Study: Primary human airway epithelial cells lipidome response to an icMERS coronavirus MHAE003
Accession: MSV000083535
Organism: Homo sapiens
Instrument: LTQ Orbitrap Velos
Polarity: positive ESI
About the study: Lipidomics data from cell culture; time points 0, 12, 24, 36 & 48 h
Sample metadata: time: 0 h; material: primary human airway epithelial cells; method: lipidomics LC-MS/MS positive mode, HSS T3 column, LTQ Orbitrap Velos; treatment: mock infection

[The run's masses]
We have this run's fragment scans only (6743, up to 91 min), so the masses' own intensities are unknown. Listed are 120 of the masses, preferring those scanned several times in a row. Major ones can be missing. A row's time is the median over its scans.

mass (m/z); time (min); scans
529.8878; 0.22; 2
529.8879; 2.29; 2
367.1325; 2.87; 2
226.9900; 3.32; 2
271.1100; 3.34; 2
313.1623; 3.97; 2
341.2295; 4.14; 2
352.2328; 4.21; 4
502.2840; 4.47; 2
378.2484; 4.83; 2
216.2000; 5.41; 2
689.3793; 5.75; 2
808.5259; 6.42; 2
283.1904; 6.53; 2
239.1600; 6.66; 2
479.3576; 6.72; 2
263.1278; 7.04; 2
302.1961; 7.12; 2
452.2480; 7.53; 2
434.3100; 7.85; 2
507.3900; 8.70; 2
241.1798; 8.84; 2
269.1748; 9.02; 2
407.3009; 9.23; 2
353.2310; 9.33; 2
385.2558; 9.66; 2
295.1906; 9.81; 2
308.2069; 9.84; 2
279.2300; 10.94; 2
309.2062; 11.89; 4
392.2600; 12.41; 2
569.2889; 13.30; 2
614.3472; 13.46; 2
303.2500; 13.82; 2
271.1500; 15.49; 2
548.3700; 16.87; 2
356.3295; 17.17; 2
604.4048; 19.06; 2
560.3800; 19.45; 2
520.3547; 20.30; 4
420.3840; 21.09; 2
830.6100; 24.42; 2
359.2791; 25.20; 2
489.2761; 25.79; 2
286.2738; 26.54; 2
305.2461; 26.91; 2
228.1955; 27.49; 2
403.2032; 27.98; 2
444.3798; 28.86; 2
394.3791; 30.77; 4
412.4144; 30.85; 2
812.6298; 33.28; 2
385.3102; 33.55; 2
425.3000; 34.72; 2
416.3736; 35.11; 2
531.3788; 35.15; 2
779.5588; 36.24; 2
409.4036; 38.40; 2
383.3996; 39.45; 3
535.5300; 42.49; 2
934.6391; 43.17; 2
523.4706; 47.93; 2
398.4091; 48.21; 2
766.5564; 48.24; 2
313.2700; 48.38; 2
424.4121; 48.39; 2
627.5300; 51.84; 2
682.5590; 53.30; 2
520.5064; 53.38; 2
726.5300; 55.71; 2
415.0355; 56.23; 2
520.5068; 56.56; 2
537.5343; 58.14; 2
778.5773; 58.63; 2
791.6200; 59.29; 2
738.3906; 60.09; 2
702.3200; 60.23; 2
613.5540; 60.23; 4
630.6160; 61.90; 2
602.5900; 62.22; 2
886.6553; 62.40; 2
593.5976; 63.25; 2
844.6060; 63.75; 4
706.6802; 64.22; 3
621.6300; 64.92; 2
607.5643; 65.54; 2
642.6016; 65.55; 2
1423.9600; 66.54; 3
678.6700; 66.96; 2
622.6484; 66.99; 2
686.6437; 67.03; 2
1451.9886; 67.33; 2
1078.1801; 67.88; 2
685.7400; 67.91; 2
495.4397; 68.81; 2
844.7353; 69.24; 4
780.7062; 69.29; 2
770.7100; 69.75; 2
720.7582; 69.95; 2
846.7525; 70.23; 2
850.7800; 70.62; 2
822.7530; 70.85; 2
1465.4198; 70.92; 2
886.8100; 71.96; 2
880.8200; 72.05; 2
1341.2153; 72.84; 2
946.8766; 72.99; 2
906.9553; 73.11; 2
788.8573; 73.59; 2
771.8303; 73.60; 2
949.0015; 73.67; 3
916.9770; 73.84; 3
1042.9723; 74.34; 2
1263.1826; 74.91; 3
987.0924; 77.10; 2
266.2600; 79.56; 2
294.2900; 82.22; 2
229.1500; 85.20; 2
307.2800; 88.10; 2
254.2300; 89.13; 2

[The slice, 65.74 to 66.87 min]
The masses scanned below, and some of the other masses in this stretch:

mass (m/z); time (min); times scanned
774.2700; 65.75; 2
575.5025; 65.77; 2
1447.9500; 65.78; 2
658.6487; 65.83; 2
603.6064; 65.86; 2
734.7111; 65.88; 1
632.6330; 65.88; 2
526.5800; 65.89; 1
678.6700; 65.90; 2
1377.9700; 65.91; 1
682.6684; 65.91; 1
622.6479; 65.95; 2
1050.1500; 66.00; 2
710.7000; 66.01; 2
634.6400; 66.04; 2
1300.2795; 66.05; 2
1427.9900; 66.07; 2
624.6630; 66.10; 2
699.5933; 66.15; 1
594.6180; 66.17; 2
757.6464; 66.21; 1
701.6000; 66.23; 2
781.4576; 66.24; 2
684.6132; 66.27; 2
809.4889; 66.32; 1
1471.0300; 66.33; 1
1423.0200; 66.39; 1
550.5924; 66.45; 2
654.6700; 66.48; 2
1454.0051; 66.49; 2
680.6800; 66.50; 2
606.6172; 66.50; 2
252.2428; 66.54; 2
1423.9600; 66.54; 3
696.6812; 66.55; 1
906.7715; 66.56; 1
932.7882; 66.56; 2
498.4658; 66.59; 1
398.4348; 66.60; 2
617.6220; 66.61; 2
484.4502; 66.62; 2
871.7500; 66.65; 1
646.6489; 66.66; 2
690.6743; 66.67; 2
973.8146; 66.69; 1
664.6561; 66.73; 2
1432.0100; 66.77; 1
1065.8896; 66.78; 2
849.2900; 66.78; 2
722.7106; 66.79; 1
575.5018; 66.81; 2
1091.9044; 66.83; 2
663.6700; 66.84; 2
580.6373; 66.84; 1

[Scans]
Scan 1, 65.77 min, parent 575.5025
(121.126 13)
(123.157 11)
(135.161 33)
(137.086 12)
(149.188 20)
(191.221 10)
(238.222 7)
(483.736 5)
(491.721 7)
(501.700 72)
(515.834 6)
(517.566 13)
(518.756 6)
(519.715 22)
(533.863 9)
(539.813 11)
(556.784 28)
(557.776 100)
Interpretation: Likely inorganic or metal-containing ion.

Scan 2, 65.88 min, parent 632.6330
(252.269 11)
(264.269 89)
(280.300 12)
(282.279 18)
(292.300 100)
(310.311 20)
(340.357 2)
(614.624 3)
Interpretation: Fragments are those of a ceramide. Mass fits Cer 42:1;O2, C42H83NO3, as [M+H-H2O]+.
Peak assignments:
252.269 = C17H34N+
264.269 = C18H34N+
280.300 = C19H38N+
282.279 = C18H36NO+
292.300 = C20H38N+
310.311 = C20H40NO+

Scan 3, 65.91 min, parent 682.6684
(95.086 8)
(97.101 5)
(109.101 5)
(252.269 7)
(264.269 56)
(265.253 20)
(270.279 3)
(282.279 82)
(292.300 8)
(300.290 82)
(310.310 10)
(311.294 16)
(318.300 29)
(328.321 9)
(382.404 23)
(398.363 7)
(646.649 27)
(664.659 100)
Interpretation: C43H88NO4+; most likely C43H87NO4 as [M+H]+. No structure assigned. Likely class: Sphingolipids.
Peak assignments:
95.086 = C7H11+
97.101 = C7H13+
109.101 = C8H13+
252.269 = C17H34N+
264.269 = C18H34N+
265.253 = C18H33O+
282.279 = C18H36NO+
292.300 = C20H38N+
300.290 = C18H38NO2+
310.310 = C20H40NO+
311.294 = C20H39O2+
318.300 = C18H40NO3+
328.321 = C20H42NO2+
382.404 = C25H52NO+
398.363 = C24H48NO3+
646.649 = C43H84NO2+
664.659 = C43H86NO3+

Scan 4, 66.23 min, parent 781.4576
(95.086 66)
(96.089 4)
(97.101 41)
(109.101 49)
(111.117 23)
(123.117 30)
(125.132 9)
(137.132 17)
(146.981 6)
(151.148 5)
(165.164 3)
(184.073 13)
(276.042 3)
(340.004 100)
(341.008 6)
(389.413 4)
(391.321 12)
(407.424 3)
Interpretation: Small ions: 151.148 C11H19+, 137.132 C10H17+, 125.132 C9H17+, 123.117 C9H15+, 111.117 C8H15+, 109.101 C8H13+, 97.101 C7H13+, 95.086 C7H11+.

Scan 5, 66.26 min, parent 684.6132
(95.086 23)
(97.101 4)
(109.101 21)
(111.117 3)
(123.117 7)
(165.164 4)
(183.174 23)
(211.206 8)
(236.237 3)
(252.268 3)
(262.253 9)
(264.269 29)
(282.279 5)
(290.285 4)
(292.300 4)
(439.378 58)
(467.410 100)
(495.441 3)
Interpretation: The ion is C41H82NO6+. Likely class: Glycerolipids.
Peak assignments:
95.086 = C7H11+
97.101 = C7H13+
109.101 = C8H13+
123.117 = C9H15+
183.174 = C12H23O+
211.206 = C14H27O+
262.253 = C18H32N+
264.269 = C18H34N+
282.279 = C18H36NO+
290.285 = C20H36N+
292.300 = C20H38N+
439.378 = C27H51O4+
467.410 = C29H55O4+

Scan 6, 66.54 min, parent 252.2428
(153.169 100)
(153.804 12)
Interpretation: The ion is C15H30N3+. A better scan would help confirm this. Some main peaks are unassigned, so the spectrum may be mixed.

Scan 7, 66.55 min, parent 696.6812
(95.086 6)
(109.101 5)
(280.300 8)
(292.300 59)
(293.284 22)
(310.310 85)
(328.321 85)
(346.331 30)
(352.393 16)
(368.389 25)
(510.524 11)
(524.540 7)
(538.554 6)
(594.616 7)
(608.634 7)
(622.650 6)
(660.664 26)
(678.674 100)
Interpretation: Tentatively the lipid Cer 44:0;O3 (C44H89NO4, [M+H]+).
Peak assignments:
95.086 = C7H11+
109.101 = C8H13+
280.300 = C19H38N+
292.300 = C20H38N+
293.284 = C20H37O+
310.310 = C20H40NO+
328.321 = C20H42NO2+
346.331 = C20H44NO3+
352.393 = C24H50N+
368.389 = C24H50NO+
510.524 = C33H68NO2+
524.540 = C34H70NO2+
538.554 = C35H72NO2+
594.616 = C39H80NO2+
608.634 = C40H82NO2+
622.650 = C41H84NO2+
660.664 = C44H86NO2+
678.674 = C44H88NO3+

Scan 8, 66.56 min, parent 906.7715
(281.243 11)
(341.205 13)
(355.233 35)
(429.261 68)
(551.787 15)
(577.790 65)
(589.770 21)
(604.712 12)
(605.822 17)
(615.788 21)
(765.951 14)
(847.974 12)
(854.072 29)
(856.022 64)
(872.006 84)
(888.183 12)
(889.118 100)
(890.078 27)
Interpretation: Likely siloxane background ion. A better scan would help confirm this.

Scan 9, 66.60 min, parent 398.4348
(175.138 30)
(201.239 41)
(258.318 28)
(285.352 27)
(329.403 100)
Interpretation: The ion is C26H56NO+. A better scan would help confirm this.

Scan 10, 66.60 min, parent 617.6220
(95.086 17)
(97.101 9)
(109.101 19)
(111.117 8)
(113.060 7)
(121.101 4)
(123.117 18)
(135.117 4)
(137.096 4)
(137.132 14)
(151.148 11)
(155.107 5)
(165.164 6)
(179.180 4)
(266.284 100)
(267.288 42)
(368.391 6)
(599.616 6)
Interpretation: Small ions: 165.164 C12H21+, 151.148 C11H19+, 137.132 C10H17+, 123.117 C9H15+, 113.060 C6H9O2+, 111.117 C8H15+, 109.101 C8H13+, 97.101 C7H13+, 95.086 C7H11+.

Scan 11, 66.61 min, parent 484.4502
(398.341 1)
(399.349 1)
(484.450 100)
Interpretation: Best ion formula, uncertain: C33H58NO+. A better scan would help confirm this.
Peak assignments:
398.341 = C27H44NO+
399.349 = C27H45NO+•
484.450 = C33H58NO+ (precursor)

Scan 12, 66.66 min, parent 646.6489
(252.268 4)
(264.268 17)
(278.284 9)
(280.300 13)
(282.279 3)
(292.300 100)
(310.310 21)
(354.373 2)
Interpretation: Best ion formula, uncertain: C43H84NO2+.
Peak assignments:
264.268 = C18H34N+
278.284 = C19H36N+
280.300 = C19H38N+
292.300 = C20H38N+
310.310 = C20H40NO+

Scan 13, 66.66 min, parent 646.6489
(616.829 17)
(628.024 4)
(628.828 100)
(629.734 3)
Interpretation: Likely inorganic or metal-containing ion. A better scan would help confirm this.

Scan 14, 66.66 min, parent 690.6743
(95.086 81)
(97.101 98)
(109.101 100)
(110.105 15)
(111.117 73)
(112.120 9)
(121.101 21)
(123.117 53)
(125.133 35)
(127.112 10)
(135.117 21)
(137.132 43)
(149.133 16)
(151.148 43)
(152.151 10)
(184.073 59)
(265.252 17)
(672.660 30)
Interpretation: Tentative formulas, best first: C45H88NO3+, score 0.88. If right, neutral C45H87NO3, [M+H]+. Under C45H88NO3+: fragment formulas: 265.252 C18H33O+, 151.148 C11H19+, 149.133 C11H17+, 137.132 C10H17+, 135.117 C10H15+, 127.112 C8H15O+, 125.133 C9H17+, 123.117 C9H15+, 121.101 C9H13+, 111.117 C8H15+, 109.101 C8H13+, 97.101 C7H13+, 95.086 C7H11+.

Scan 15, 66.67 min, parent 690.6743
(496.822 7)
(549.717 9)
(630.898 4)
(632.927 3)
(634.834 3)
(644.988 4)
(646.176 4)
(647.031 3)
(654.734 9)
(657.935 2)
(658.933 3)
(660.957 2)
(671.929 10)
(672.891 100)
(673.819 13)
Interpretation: Likely inorganic or metal-containing ion.

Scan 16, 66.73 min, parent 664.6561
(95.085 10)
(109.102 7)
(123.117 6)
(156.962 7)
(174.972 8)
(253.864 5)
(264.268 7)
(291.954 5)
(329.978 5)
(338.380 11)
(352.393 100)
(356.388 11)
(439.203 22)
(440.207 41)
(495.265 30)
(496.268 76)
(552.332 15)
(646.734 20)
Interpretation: Tentatively the lipid Cer 43:1;O2 (C43H85NO3, [M+H]+).

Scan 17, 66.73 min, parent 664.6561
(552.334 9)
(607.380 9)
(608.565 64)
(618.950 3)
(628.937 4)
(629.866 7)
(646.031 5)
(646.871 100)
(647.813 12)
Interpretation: Likely inorganic or metal-containing ion.

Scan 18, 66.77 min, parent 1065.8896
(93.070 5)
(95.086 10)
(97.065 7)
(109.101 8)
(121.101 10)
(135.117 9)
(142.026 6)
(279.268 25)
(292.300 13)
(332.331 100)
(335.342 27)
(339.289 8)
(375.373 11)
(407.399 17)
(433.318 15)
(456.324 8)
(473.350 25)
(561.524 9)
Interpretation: Small ions: 135.117 C10H15+, 121.101 C9H13+, 109.101 C8H13+, 95.086 C7H11+, 93.070 C7H9+.

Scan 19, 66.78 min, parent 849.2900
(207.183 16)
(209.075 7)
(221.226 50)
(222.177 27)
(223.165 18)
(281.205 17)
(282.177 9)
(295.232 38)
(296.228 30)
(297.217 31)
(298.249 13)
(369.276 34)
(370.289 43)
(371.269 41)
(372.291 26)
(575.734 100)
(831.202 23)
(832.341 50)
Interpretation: Likely siloxane background ion. A better scan would help confirm this.

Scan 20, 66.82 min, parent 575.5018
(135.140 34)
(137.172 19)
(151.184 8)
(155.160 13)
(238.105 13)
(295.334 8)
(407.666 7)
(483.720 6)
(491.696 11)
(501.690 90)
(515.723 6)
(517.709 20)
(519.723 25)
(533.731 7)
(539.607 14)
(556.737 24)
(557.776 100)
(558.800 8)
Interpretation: Likely inorganic or metal-containing ion.

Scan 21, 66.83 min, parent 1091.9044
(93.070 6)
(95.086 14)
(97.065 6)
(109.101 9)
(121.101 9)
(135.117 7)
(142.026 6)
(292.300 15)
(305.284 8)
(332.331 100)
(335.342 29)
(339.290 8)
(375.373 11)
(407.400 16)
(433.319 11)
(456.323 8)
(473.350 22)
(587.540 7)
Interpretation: Small ions: 135.117 C10H15+, 121.101 C9H13+, 109.101 C8H13+, 97.065 C6H9O+, 95.086 C7H11+, 93.070 C7H9+.

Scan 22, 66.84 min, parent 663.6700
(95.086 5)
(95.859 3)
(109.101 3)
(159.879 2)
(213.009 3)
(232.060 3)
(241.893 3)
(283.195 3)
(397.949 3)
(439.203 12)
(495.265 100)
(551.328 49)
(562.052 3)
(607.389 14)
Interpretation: Likely inorganic or metal-containing ion. A better scan would help confirm this.

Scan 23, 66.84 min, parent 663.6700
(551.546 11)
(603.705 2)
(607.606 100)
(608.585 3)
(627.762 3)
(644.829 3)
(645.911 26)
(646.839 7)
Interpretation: Likely inorganic or metal-containing ion.

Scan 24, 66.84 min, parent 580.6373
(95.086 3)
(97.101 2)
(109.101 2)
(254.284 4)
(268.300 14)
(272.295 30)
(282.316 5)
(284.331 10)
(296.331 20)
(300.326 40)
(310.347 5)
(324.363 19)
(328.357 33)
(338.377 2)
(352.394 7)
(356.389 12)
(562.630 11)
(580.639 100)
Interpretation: C39H82NO+; most likely C39H81NO as [M+H]+. No structure assigned.
Peak assignments:
95.086 = C7H11+
97.101 = C7H13+
109.101 = C8H13+
254.284 = C17H36N+
268.300 = C18H38N+
272.295 = C17H38NO+
282.316 = C19H40N+
284.331 = C19H42N+
296.331 = C20H42N+
300.326 = C19H42NO+
310.347 = C21H44N+
324.363 = C22H46N+
328.357 = C21H46NO+
338.377 = C23H48N+
352.394 = C24H50N+
356.389 = C23H50NO+
562.630 = C39H80N+
580.639 = C39H82NO+ (precursor)

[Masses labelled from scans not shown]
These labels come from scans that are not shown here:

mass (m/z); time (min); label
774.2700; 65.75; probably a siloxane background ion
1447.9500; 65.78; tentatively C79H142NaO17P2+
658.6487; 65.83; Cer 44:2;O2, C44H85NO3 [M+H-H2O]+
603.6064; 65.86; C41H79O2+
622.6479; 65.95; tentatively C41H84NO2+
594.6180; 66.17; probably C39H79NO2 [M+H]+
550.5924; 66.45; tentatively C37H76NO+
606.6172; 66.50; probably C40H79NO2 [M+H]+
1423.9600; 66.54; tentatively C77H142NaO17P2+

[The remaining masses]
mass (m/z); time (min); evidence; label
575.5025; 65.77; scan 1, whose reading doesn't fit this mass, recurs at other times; unknown (perhaps background, or a peak's tail)
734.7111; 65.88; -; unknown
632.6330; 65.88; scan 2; Cer 42:1;O2, C42H83NO3 [M+H-H2O]+
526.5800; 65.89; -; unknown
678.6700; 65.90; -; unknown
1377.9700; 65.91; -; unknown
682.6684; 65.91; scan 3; probably C43H87NO4 [M+H]+
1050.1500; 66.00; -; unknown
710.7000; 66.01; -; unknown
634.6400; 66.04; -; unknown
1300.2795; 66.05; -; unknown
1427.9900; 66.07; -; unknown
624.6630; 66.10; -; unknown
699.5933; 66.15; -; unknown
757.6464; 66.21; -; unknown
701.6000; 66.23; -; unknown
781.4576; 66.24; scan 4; unknown
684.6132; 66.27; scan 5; C41H82NO6+
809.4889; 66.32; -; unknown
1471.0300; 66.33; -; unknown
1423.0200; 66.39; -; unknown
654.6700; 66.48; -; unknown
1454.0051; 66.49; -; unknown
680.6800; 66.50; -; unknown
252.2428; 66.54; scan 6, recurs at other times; probably C15H30N3+ (the spectrum may be mixed) (perhaps background, or a peak's tail)
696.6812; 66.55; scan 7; tentatively Cer 44:0;O3, C44H89NO4 [M+H]+
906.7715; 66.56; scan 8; probably a siloxane background ion
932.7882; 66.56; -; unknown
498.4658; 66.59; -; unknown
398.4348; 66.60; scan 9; probably C26H56NO+
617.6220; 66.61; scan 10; unknown
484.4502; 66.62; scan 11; tentatively C33H58NO+
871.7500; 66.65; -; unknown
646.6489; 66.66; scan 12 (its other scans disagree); tentatively C43H84NO2+
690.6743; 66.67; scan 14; unknown
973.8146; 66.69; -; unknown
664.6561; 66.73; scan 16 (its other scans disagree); tentatively Cer 43:1;O2, C43H85NO3 [M+H]+
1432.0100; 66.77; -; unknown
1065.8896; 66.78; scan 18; unknown
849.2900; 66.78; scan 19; probably a siloxane background ion
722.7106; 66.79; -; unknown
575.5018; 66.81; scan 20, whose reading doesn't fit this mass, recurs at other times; unknown (perhaps background, or a peak's tail)
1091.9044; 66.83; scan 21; unknown
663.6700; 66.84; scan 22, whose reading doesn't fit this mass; unknown
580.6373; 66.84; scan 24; probably C39H81NO [M+H]+